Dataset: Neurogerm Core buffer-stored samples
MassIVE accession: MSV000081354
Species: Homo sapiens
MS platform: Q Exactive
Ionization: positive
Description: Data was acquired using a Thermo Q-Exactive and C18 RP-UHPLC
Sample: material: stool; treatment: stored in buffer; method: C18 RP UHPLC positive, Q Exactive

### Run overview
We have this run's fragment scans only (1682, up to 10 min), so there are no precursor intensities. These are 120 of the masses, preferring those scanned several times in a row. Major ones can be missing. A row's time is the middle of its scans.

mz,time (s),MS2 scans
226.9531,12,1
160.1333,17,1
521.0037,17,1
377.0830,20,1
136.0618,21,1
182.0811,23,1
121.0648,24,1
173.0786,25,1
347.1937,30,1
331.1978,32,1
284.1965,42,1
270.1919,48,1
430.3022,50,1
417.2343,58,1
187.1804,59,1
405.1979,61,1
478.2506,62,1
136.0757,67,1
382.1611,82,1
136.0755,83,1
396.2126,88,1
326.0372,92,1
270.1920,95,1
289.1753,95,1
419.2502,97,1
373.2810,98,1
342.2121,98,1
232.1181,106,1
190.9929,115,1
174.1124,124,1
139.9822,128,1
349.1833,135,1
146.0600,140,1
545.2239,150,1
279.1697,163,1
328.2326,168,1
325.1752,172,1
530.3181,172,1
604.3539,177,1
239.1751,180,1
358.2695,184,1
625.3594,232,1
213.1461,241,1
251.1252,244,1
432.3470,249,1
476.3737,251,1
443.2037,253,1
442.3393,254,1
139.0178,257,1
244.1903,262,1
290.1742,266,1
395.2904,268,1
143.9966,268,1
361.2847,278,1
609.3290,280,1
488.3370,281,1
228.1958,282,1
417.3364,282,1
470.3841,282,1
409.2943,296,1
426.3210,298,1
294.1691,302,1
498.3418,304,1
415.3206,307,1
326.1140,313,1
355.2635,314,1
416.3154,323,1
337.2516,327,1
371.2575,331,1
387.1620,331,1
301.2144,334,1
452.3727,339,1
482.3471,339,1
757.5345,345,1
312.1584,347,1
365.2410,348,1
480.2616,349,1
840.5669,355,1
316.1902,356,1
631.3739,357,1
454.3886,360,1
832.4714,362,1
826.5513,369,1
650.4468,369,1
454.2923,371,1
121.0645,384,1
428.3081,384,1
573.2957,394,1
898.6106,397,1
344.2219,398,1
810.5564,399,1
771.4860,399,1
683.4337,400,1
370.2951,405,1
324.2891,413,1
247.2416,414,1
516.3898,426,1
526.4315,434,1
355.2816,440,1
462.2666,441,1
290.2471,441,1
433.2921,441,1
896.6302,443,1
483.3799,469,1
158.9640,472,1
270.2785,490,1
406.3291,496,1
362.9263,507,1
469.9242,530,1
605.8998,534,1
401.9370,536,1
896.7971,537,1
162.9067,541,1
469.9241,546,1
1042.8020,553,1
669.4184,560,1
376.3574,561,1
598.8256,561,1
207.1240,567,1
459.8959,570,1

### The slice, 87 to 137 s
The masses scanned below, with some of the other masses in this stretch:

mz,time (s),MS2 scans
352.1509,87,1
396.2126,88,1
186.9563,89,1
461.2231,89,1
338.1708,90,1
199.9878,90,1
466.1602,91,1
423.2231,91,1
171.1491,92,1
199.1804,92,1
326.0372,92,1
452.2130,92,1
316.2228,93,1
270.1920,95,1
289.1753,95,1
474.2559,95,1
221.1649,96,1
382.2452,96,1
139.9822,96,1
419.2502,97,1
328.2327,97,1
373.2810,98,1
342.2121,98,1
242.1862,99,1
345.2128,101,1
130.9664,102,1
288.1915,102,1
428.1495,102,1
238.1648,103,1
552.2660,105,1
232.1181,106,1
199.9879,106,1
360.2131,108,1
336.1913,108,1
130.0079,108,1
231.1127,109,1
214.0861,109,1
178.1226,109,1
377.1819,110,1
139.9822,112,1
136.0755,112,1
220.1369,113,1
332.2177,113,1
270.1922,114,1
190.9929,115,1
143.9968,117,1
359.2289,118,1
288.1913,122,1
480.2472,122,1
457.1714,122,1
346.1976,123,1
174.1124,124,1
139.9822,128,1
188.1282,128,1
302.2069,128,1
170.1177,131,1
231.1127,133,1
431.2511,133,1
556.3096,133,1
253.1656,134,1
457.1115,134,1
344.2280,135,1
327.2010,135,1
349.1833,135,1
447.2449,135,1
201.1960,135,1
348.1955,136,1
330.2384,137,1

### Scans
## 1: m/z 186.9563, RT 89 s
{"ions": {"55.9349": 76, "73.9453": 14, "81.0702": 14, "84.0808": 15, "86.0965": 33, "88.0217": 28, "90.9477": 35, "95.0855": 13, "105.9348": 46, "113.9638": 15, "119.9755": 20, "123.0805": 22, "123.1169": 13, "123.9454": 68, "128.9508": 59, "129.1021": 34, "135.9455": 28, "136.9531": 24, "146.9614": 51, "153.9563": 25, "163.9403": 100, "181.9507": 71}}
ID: Likely inorganic or metal-containing ion. (p = 0.80)

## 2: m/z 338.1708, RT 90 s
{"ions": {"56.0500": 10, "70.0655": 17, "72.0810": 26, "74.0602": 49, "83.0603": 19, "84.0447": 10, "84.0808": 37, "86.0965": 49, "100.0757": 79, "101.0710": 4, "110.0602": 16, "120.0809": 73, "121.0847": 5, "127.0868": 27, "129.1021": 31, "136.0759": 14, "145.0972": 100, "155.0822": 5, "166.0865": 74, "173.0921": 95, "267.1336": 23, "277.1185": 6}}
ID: Tentatively Thr-Ala-Phe, CC(NC(=O)C(N)C(C)O)C(=O)NC(Cc1ccccc1)C(=O)O or a related isomer (C16H23N3O5, [M+H]+). (p = 0.52).
Fragment ions:
56.0500: C3H6N+
70.0655: C4H8N+
72.0810: C4H10N+
74.0602: C3H8NO+
83.0603: C4H7N2+
84.0447: C4H6NO+
84.0808: C5H10N+
86.0965: C5H12N+
100.0757: C5H10NO+
101.0710: C4H9N2O+
110.0602: C6H8NO+
120.0809: C8H10N+
127.0868: C6H11N2O+
129.1021: C6H13N2O+
136.0759: C8H10NO+
145.0972: C6H13N2O2+
155.0822: C7H11N2O2+
166.0865: C9H12NO2+
173.0921: C7H13N2O3+
267.1336: C13H19N2O4+
277.1185: C14H17N2O4+
Candidates for C16H23N3O5 [M+H]+, with the chance of each:
Thr-Ala-Phe, CC(NC(=O)C(N)C(C)O)C(=O)NC(Cc1ccccc1)C(=O)O: 0.27
Ala-Thr-Phe, CC(N)C(=O)NC(C(=O)NC(Cc1ccccc1)C(=O)O)C(C)O: 0.05
other: 0.68

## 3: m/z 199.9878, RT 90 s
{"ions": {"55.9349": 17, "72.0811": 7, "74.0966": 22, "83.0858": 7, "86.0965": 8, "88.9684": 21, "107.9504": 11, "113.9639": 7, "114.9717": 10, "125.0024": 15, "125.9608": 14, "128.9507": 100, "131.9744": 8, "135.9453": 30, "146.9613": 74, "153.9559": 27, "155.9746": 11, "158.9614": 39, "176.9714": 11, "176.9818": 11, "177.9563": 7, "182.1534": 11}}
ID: Likely inorganic or metal-containing ion. (p = 0.80)

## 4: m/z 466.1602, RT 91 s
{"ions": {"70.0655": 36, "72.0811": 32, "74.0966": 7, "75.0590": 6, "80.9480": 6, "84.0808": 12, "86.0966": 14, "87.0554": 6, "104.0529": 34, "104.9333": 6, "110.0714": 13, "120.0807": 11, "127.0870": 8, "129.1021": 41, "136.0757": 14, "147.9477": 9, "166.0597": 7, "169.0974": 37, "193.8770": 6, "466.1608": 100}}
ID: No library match. Candidate ion formulas, none certain: C25H28N3O2S2+, score 0.08. Fragments with one fitting formula: 169.0974 C8H13N2O2+, 136.0757 C8H10NO+, 129.1021 C6H13N2O+, 127.0870 C6H11N2O+, 120.0807 C8H10N+, 110.0714 C5H8N3+, 87.0554 C3H7N2O+, 86.0966 C5H12N+, 84.0808 C5H10N+, 74.0966 C4H12N+, 72.0811 C4H10N+, 70.0655 C4H8N+.

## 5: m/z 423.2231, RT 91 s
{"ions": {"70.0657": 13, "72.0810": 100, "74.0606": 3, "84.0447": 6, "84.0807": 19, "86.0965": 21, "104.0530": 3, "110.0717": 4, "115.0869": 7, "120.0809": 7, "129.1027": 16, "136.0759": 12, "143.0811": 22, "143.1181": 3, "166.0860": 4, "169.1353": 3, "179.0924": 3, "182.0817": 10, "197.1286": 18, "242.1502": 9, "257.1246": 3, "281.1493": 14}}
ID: C20H31N4O6+; most likely C20H30N4O6 as [M+H]+. No structure assigned. (p = 0.86).
Fragment ions:
70.0657: C4H8N+
72.0810: C4H10N+
84.0447: C4H6NO+
84.0807: C5H10N+
86.0965: C5H12N+
110.0717: C5H8N3+
115.0869: C5H11N2O+
120.0809: C8H10N+
129.1027: C6H13N2O+
136.0759: C8H10NO+
143.0811: C6H11N2O2+
166.0860: C9H12NO2+
182.0817: C9H12NO3+
197.1286: C10H17N2O2+
242.1502: C11H20N3O3+
281.1493: C14H21N2O4+
Candidates for C20H30N4O6 [M+H]+, with the chance of each:
CC(NC(=O)C(C)NC(=O)C(N)C(C)C)C(=O)NC(Cc1ccc(O)cc1)C(=O)O: 0.39
CCC(N)C(=O)NCC(=O)NC(C(=O)NC(Cc1ccc(O)cc1)C(=O)O)C(C)C (in silico): 0.03
other: 0.58

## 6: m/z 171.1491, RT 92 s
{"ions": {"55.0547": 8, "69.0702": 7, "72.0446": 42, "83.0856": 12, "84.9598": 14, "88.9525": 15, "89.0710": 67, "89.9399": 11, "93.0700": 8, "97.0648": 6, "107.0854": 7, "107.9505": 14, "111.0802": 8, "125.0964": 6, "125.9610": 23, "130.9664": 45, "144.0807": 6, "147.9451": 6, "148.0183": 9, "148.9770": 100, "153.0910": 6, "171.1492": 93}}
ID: Best ion formula, uncertain: C9H19N2O+.

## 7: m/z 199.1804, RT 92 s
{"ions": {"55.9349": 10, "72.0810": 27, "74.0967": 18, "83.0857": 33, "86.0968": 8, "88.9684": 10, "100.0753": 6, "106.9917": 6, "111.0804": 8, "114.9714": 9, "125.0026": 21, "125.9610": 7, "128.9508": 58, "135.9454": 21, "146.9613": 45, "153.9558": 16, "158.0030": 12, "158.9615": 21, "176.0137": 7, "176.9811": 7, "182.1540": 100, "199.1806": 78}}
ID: Best ion formula, uncertain: C11H23N2O+. This scan alone may not settle the call.

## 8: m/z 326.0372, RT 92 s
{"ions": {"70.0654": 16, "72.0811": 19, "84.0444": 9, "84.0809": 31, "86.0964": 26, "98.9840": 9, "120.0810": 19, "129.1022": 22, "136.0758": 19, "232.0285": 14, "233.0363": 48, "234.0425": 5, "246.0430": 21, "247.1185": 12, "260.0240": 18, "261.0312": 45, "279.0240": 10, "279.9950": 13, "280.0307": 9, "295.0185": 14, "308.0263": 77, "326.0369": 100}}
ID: [M+H]+ of C11H11N5O3S2, probably Urothion, CSc1c(C(O)CO)sc2nc3nc(N)[nH]c(=O)c3nc12. (p = 0.76). Likely class: Pteridines and derivatives.
Fragment ions:
70.0654: C4H8N+
84.0444: C4H6NO+
120.0810: C8H10N+
136.0758: C8H10NO+
232.0285: C9H6N5OS+
233.0363: C9H7N5OS+•
260.0240: C10H6N5O2S+
261.0312: C10H7N5O2S+•
279.0240: C10H9N5OS2+•
279.9950: C9H6N5O2S2+
280.0307: C10H10N5OS2+
295.0185: C10H9N5O2S2+•
308.0263: C11H10N5O2S2+
326.0369: C11H12N5O3S2+ (precursor)
Candidates for C11H11N5O3S2 [M+H]+, with the chance of each:
Urothion, CSc1c(C(O)CO)sc2nc3nc(N)[nH]c(=O)c3nc12: 0.76
other: 0.24

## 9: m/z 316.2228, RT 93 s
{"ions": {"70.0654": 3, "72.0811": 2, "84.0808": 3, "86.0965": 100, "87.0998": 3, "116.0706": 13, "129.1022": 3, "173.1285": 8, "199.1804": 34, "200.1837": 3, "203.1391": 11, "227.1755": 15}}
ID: C15H30N3O4+; most likely C15H29N3O4 as [M+H]+. No structure assigned. (p = 0.98).
Fragment ions:
86.0965: C5H12N+
116.0706: C5H10NO2+
173.1285: C8H17N2O2+
199.1804: C11H23N2O+
203.1391: C9H19N2O3+
227.1755: C12H23N2O2+

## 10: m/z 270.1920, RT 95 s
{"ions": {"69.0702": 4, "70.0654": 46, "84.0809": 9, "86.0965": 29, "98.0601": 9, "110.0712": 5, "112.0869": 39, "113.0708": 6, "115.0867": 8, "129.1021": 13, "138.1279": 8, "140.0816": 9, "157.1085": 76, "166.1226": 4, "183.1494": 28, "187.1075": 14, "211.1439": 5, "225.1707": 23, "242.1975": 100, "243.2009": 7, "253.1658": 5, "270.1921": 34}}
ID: Tentatively cyclo(L-Leu-Arg), CC(C)CC1NC(=O)C(CCCNC(=N)N)NC1=O or a related isomer (C12H23N5O2, [M+H]+). (p = 0.52). Likely class: Carboxylic acids and derivatives.
Fragment ions:
69.0702: C5H9+
70.0654: C4H8N+
84.0809: C5H10N+
86.0965: C5H12N+
98.0601: C5H8NO+
110.0712: C5H8N3+
112.0869: C5H10N3+
113.0708: C5H9N2O+
115.0867: C5H11N2O+
129.1021: C6H13N2O+
138.1279: C9H16N+
140.0816: C6H10N3O+
157.1085: C6H13N4O+
166.1226: C10H16NO+
183.1494: C10H19N2O+
211.1439: C11H19N2O2+
225.1707: C11H21N4O+
242.1975: C11H24N5O+
253.1658: C12H21N4O2+
270.1921: C12H24N5O2+ (precursor)

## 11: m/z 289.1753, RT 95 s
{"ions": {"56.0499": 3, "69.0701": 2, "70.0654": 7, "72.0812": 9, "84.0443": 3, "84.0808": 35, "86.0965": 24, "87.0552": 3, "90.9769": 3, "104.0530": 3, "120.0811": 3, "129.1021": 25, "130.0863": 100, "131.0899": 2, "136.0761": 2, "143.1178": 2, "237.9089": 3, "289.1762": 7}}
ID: C13H25N2O5+; most likely C13H24N2O5 as [M+H]+. No structure assigned. (p = 0.85). Likely class: Carboxylic acids and derivatives.
Fragment ions:
70.0654: C4H8N+
72.0812: C4H10N+
84.0808: C5H10N+
86.0965: C5H12N+
129.1021: C6H13N2O+
130.0863: C6H12NO2+
289.1762: C13H25N2O5+ (precursor)

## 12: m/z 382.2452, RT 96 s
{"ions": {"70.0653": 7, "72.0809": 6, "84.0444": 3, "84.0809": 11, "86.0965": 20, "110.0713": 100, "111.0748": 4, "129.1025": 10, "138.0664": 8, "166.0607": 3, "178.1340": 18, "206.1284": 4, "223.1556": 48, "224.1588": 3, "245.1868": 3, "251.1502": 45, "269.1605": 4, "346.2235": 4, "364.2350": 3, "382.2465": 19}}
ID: Tentatively CCC(C)C(NC(=O)C(Cc1cnc[nH]1)NC(=O)C(N)CC(C)C)C(=O)O or a related isomer (C18H31N5O4, [M+H]+). (p = 0.52). Likely class: Polypeptides.
Fragment ions:
70.0653: C4H8N+
72.0809: C4H10N+
84.0809: C5H10N+
86.0965: C5H12N+
110.0713: C5H8N3+
129.1025: C6H13N2O+
138.0664: C6H8N3O+
178.1340: C10H16N3+
223.1556: C11H19N4O+
251.1502: C12H19N4O2+
346.2235: C18H28N5O2+
382.2465: C18H32N5O4+ (precursor)

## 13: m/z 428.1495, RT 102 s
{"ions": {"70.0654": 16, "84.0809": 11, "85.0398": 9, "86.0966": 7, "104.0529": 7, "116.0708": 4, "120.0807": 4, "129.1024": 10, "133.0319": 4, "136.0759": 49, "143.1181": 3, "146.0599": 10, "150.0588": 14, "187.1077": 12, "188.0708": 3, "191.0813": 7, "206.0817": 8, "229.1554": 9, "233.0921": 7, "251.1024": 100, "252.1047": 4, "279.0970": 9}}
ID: Likely Asp-Tyr-Met, CSCCC(NC(=O)C(Cc1ccc(O)cc1)NC(=O)C(N)CC(=O)O)C(=O)O or a close isomer (C18H25N3O7S, [M+H]+). (p = 0.70). Likely class: Polypeptides.
Fragment ions:
70.0654: C4H8N+
84.0809: C5H10N+
85.0398: C3H5N2O+
86.0966: C5H12N+
104.0529: C4H10NS+
129.1024: C6H13N2O+
136.0759: C8H10NO+
146.0599: C9H8NO+
150.0588: C5H12NO2S+
187.1077: C8H15N2O3+
191.0813: C10H11N2O2+
206.0817: C11H12NO3+
229.1554: C11H21N2O3+
233.0921: C12H13N2O3+
251.1024: C12H15N2O4+
279.0970: C13H15N2O5+

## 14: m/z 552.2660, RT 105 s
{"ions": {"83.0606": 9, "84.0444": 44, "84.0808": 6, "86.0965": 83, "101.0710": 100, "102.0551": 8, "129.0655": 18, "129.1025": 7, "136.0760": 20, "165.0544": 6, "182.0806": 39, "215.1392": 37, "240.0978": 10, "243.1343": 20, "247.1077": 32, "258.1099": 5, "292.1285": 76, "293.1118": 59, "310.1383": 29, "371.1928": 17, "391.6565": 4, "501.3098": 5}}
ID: C25H38N5O9+; most likely C25H37N5O9 as [M+H]+. No structure assigned. (p = 0.79). Likely class: Polypeptides.
Fragment ions:
83.0606: C4H7N2+
84.0444: C4H6NO+
84.0808: C5H10N+
86.0965: C5H12N+
101.0710: C4H9N2O+
102.0551: C4H8NO2+
129.0655: C5H9N2O2+
129.1025: C6H13N2O+
136.0760: C8H10NO+
165.0544: C9H9O3+
182.0806: C9H12NO3+
215.1392: C10H19N2O3+
240.0978: C10H14N3O4+
243.1343: C11H19N2O4+
247.1077: C13H15N2O3+
292.1285: C14H18N3O4+
310.1383: C14H20N3O5+
371.1928: C16H27N4O6+

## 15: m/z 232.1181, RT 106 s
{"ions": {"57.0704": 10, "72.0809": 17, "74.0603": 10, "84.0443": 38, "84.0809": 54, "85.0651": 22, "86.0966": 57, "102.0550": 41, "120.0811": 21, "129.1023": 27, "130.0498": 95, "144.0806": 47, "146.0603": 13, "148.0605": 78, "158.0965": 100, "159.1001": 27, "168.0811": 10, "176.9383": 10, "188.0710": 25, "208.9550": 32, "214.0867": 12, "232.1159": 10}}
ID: C10H18NO5+; most likely C10H17NO5 as [M+H]+. No structure assigned. (p = 0.98). Likely class: Carboxylic acids and derivatives.
Fragment ions:
57.0704: C4H9+
72.0809: C4H10N+
74.0603: C3H8NO+
84.0443: C4H6NO+
84.0809: C5H10N+
85.0651: C5H9O+
86.0966: C5H12N+
102.0550: C4H8NO2+
120.0811: C8H10N+
130.0498: C5H8NO3+
146.0603: C9H8NO+
148.0605: C5H10NO4+
232.1159: C10H18NO5+ (precursor)
Candidates for C10H17NO5 [M+H]+, with the chance of each:
CC(C)CC(=O)NC(CCC(=O)O)C(=O)O: 0.21
Glu-C5:0, CCCCC(=O)NC(CCC(=O)O)C(=O)O (in silico): 0.05
other: 0.74

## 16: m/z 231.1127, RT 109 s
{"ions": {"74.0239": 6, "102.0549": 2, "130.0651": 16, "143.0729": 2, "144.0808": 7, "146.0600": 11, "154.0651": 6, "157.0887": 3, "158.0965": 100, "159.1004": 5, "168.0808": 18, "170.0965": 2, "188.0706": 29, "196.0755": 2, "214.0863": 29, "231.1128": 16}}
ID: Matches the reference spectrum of Tetrahydroharman-3-carboxylic acid. Formula C13H14N2O2, ion [M+H]+, structure c1ccc2[nH]c3c(c2c1)CC(C(=O)O)NC3C.
Fragment ions:
74.0239: C2H4NO2+
102.0549: C4H8NO2+
130.0651: C9H8N+ indolylmethyl (quinolinium)
144.0808: C10H10N+
146.0600: C9H8NO+
154.0651: C11H8N+
158.0965: C11H12N+
168.0808: C12H10N+
170.0965: C12H12N+
188.0706: C11H10NO2+
196.0755: C13H10NO+
214.0863: C13H12NO2+
231.1128: C13H15N2O2+ (precursor)

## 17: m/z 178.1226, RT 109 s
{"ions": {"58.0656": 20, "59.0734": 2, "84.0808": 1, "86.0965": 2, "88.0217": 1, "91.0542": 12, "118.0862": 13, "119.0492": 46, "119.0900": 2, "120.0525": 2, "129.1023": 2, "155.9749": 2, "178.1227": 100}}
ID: Ion formula C11H16NO+; adduct and structure open. (p = 1.00).
Fragment ions:
58.0656: C3H8N+
91.0542: C7H7+
119.0492: C8H7O+
178.1227: C11H16NO+ (precursor)
Candidates for C11H16NO [M]+, with the chance of each:
(3-formylphenyl)methyl-trimethylazanium, C[N+](C)(C)Cc1cccc(C=O)c1: 0.34
(2-formylphenyl)methyl-trimethylazanium, C[N+](C)(C)Cc1ccccc1C=O: 0.27
trimethyl(phenacyl)azanium, C[N+](C)(C)CC(=O)c1ccccc1: 0.16
(4-formylphenyl)methyl-trimethylazanium, C[N+](C)(C)Cc1ccc(C=O)cc1: 0.04
other: 0.19

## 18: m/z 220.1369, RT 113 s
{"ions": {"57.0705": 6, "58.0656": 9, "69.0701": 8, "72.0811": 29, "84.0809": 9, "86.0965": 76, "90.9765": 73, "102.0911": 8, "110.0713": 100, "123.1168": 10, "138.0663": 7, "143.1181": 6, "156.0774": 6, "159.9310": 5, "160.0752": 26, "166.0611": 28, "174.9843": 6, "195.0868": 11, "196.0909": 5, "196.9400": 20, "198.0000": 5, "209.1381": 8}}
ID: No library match. No formula scored well. Fragments with one fitting formula: 143.1181 C7H15N2O+, 86.0965 C5H12N+, 84.0809 C5H10N+, 72.0811 C4H10N+, 69.0701 C5H9+, 58.0656 C3H8N+, 57.0705 C4H9+.

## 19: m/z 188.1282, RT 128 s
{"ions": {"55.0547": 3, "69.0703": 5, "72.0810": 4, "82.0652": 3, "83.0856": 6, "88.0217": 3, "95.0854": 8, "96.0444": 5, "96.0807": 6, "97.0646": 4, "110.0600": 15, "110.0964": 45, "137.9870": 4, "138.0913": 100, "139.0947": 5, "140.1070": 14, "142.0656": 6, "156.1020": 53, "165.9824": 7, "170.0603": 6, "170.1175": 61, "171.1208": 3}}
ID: C9H18NO3+; most likely C9H17NO3 as [M+H]+. No structure assigned. (p = 0.99).
Fragment ions:
69.0703: C5H9+
72.0810: C4H10N+
83.0856: C6H11+
95.0854: C7H11+
96.0444: C5H6NO+
96.0807: C6H10N+
97.0646: C6H9O+
110.0600: C6H8NO+
110.0964: C7H12N+
138.0913: C8H12NO+
140.1070: C8H14NO+
156.1020: C8H14NO2+
170.1175: C9H16NO2+

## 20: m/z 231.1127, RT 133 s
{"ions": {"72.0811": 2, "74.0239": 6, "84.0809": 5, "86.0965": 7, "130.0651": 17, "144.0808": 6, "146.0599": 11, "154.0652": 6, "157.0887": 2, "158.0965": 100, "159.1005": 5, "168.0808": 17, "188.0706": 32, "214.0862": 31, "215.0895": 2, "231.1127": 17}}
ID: Putatively Tetrahydroharman-3-carboxylic acid (C13H14N2O2, [M+H]+): CC1NC(C(=O)O)Cc2c1[nH]c1ccccc21. Class: Harmala alkaloids.
Fragment ions:
74.0239: C2H4NO2+
130.0651: C9H8N+ indolylmethyl (quinolinium)
144.0808: C10H10N+
146.0599: C9H8NO+
154.0652: C11H8N+
158.0965: C11H12N+
168.0808: C12H10N+
188.0706: C11H10NO2+
214.0862: C13H12NO2+
231.1127: C13H15N2O2+ (precursor)

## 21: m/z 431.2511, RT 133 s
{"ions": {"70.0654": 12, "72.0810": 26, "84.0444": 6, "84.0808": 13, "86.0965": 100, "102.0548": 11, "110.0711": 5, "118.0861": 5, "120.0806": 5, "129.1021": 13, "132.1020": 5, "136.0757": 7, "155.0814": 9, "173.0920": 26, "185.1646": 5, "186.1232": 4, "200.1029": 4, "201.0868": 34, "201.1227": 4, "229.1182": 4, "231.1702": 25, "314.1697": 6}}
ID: Tentatively CCC(C)C(N)C(=O)NC(C)C(=O)NC(C(=O)NC(CCC(=O)O)C(=O)O)C(C)C or a related isomer (C19H34N4O7, [M+H]+). (p = 0.51).
Fragment ions:
70.0654: C4H8N+
72.0810: C4H10N+
84.0444: C4H6NO+
84.0808: C5H10N+
86.0965: C5H12N+
102.0548: C4H8NO2+
110.0711: C5H8N3+
118.0861: C5H12NO2+
120.0806: C8H10N+
129.1021: C6H13N2O+
132.1020: C6H14NO2+
136.0757: C8H10NO+
155.0814: C7H11N2O2+
173.0920: C7H13N2O3+
185.1646: C10H21N2O+
200.1029: C8H14N3O3+
201.0868: C8H13N2O4+
229.1182: C10H17N2O4+
231.1702: C11H23N2O3+
314.1697: C14H24N3O5+

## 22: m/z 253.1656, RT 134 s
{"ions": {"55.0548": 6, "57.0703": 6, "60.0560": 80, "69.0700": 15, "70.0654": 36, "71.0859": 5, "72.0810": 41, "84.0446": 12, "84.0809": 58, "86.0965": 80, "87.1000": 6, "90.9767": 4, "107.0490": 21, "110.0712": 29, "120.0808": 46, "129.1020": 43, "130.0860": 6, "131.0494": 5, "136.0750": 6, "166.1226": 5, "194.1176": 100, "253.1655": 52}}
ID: Best ion formula, uncertain: C12H21N4O2+. (p = 0.61).
Fragment ions:
55.0548: C4H7+
57.0703: C4H9+
69.0700: C5H9+
70.0654: C4H8N+
71.0859: C5H11+
72.0810: C4H10N+
84.0446: C4H6NO+
84.0809: C5H10N+
86.0965: C5H12N+
107.0490: C7H7O+
110.0712: C5H8N3+
120.0808: C8H10N+
129.1020: C6H13N2O+
130.0860: C6H12NO2+
131.0494: C9H7O+
136.0750: C8H10NO+
166.1226: C10H16NO+
194.1176: C11H16NO2+
253.1655: C12H21N4O2+ (precursor)

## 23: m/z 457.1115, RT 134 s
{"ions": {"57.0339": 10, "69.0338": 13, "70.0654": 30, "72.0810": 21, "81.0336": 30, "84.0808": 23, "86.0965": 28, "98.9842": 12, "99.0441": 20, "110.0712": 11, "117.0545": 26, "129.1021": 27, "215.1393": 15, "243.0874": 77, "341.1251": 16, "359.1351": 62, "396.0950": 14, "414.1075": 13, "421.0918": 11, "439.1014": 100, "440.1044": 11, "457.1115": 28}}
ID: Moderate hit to flavin mononucleotide, Cc1cc2nc3c(=O)[nH]c(=O)nc-3n(CC(O)C(O)C(O)COP(=O)(O)O)c2cc1C; C17H21N4O9P as [M+H]+. The formula is firmer than the structure. Belongs to Flavin nucleotides.
Fragment ions:
57.0339: C3H5O+
69.0338: C4H5O+
70.0654: C4H8N+
72.0810: C4H10N+
81.0336: C5H5O+
84.0808: C5H10N+
98.9842: H4O4P+
99.0441: C5H7O2+
117.0545: C5H9O3+
341.1251: C15H22N2O5P+
359.1351: C17H19N4O5+
396.0950: C16H19N3O7P+
414.1075: C16H21N3O8P+
421.0918: C17H18N4O7P+
439.1014: C17H20N4O8P+
457.1115: C17H22N4O9P+ (precursor)

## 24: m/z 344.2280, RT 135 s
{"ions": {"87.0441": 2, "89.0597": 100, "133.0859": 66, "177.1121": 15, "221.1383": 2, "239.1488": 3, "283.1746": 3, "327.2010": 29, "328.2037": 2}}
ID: heptaethylene glycol, OCCOCCOCCOCCOCCOCCOCCO; C14H30O8, [M+NH4]+. No standard was run. (p = 0.96). Likely class: Organooxygen compounds.
Fragment ions:
89.0597: C4H9O2+ (*CCOCCO)
133.0859: C6H13O3+ (*CCOCCOCCO)
177.1121: C8H17O4+ (*CCOCCOCCOCCO)
327.2010: C14H31O8+
Candidates for C14H30O8 [M+NH4]+, with the chance of each:
heptaethylene glycol, OCCOCCOCCOCCOCCOCCOCCO: 0.96
other: 0.04

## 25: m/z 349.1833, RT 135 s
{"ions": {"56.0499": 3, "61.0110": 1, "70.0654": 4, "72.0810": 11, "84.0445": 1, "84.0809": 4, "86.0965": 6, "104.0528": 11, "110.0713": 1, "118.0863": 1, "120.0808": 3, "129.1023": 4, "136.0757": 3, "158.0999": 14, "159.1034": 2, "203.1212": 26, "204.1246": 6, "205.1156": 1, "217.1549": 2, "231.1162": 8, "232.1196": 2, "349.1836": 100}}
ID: Elutes with scan 24, and the two masses fit one molecule, C14H30O8, as [M+NH4]+ there and [M+Na]+ here. From this scan alone: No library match. No formula scored well. Fragments with one fitting formula: 136.0757 C8H10NO+, 129.1023 C6H13N2O+, 120.0808 C8H10N+, 86.0965 C5H12N+, 84.0809 C5H10N+, 72.0810 C4H10N+, 70.0654 C4H8N+, 56.0499 C3H6N+.

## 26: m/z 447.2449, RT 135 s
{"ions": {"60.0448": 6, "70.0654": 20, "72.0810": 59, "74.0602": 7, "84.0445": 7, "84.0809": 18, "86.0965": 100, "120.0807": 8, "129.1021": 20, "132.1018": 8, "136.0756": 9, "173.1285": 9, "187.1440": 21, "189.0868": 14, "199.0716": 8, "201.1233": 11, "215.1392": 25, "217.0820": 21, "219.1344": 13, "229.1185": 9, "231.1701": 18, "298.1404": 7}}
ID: C19H35N4O8+; most likely C19H34N4O8 as [M+H]+. No structure assigned. (p = 0.80).
Fragment ions:
60.0448: C2H6NO+
70.0654: C4H8N+
72.0810: C4H10N+
74.0602: C3H8NO+
84.0445: C4H6NO+
84.0809: C5H10N+
86.0965: C5H12N+
120.0807: C8H10N+
129.1021: C6H13N2O+
132.1018: C6H14NO2+
136.0756: C8H10NO+
173.1285: C8H17N2O2+
187.1440: C9H19N2O2+
189.0868: C7H13N2O4+
199.0716: C8H11N2O4+
201.1233: C9H17N2O3+
215.1392: C10H19N2O3+
217.0820: C8H13N2O5+
219.1344: C9H19N2O4+
229.1185: C10H17N2O4+
231.1701: C11H23N2O3+
298.1404: C13H20N3O5+

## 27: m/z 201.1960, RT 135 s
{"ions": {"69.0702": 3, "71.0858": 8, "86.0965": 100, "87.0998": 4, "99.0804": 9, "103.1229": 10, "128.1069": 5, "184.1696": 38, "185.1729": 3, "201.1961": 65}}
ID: C11H24N2O, [M+H]+, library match (level 2). SMILES N(CCCCCN)C(=O)CCCCC.
Fragment ions:
69.0702: C5H9+
71.0858: C5H11+ (*CCCCC)
86.0965: C5H12N+ (*CCCCCN)
99.0804: C6H11O+ (*C(=O)CCCCC)
103.1229: C5H15N2+ (*NCCCCCN)
128.1069: C7H14NO+ (*CNC(=O)CCCCC)
184.1696: C11H22NO+
201.1961: C11H25N2O+ (precursor)

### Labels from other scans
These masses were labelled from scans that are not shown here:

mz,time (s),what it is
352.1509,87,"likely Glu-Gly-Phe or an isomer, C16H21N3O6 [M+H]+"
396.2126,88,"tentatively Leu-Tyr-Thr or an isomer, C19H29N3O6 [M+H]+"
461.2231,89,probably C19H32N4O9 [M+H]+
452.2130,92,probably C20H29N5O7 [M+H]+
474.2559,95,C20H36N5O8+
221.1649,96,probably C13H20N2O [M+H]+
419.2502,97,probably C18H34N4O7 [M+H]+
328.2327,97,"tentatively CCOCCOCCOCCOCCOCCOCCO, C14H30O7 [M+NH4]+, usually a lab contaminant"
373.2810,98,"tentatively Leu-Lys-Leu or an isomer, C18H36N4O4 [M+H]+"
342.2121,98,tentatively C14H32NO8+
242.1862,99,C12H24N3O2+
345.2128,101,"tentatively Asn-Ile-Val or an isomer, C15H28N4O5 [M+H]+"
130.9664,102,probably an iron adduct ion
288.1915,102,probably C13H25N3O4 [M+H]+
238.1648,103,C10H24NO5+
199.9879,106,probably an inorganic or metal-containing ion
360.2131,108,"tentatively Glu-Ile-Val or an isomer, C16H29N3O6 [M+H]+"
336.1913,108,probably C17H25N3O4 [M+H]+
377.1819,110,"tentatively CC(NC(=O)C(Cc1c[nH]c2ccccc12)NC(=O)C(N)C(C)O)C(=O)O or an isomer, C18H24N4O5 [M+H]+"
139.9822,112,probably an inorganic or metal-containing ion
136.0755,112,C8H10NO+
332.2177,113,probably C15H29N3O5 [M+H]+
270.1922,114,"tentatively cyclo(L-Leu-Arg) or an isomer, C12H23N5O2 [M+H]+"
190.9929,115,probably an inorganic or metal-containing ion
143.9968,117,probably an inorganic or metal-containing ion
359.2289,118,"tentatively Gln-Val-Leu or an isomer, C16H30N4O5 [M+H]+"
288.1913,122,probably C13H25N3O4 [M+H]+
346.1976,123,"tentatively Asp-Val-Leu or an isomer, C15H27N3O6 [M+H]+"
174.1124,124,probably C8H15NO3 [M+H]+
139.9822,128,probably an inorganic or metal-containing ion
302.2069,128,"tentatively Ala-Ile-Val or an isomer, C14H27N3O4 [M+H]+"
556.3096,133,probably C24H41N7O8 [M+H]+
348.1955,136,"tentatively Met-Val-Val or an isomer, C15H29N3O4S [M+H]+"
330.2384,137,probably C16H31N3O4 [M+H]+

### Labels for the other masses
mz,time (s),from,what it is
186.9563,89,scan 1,probably an inorganic or metal-containing ion
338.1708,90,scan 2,"tentatively Thr-Ala-Phe or an isomer, C16H23N3O5 [M+H]+"
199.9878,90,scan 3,probably an inorganic or metal-containing ion
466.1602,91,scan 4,unassigned
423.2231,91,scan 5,probably C20H30N4O6 [M+H]+
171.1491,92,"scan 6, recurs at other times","tentatively C9H19N2O+ (perhaps background, or a peak's tail)"
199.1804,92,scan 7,tentatively C11H23N2O+
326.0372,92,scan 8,"likely Urothion, C11H11N5O3S2 [M+H]+"
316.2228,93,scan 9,probably C15H29N3O4 [M+H]+
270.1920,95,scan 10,"tentatively cyclo(L-Leu-Arg) or an isomer, C12H23N5O2 [M+H]+"
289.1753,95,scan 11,probably C13H24N2O5 [M+H]+
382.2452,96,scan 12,"tentatively CCC(C)C(NC(=O)C(Cc1cnc[nH]1)NC(=O)C(N)CC(C)C)C(=O)O or an isomer, C18H31N5O4 [M+H]+"
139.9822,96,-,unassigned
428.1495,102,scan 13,"likely Asp-Tyr-Met or an isomer, C18H25N3O7S [M+H]+"
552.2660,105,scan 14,probably C25H37N5O9 [M+H]+
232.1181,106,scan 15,probably C10H17NO5 [M+H]+
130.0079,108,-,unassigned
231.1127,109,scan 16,"putatively Tetrahydroharman-3-carboxylic acid, C13H14N2O2 [M+H]+"
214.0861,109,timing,probably [M+H-NH3]+ of the molecule that gives 231.1127 (putatively Tetrahydroharman-3-carboxylic acid)
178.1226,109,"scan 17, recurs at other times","C11H16NO+ (perhaps background, or a peak's tail)"
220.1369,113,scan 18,unassigned
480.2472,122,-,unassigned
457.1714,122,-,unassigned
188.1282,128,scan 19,probably C9H17NO3 [M+H]+
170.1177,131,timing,probably [M+H-H2O]+ of the molecule that gives 188.1282 (C9H17NO3)
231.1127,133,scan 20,"putatively Tetrahydroharman-3-carboxylic acid, C13H14N2O2 [M+H]+"
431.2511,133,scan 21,"tentatively CCC(C)C(N)C(=O)NC(C)C(=O)NC(C(=O)NC(CCC(=O)O)C(=O)O)C(C)C or an isomer, C19H34N4O7 [M+H]+"
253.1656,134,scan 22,tentatively C12H21N4O2+
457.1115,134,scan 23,"tentatively flavin mononucleotide or an isomer, C17H21N4O9P [M+H]+"
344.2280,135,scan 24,"heptaethylene glycol, C14H30O8 [M+NH4]+, usually a lab contaminant"
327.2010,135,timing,"probably [M+H]+ of the molecule that gives 344.2280 (heptaethylene glycol), usually a lab contaminant"
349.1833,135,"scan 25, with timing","probably [M+Na]+ of the molecule that gives 344.2280 (heptaethylene glycol), usually a lab contaminant"
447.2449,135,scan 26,probably C19H34N4O8 [M+H]+
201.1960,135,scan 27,"putatively CCCCCC(=O)NCCCCCN, C11H24N2O [M+H]+"

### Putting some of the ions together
- At 109 s, 2 masses probably come from one molecule, putatively Tetrahydroharman-3-carboxylic acid (C13H14N2O2): 231.1127 [M+H]+ and 214.0861 [M+H-NH3]+.
- At 128 s, 2 masses probably come from one molecule, C9H17NO3: 188.1282 [M+H]+ and 170.1177 [M+H-H2O]+.
- At 135 s, 3 masses probably come from one molecule, heptaethylene glycol (C14H30O8), usually a lab contaminant: 344.2280 [M+NH4]+, 327.2010 [M+H]+ and 349.1833 [M+Na]+.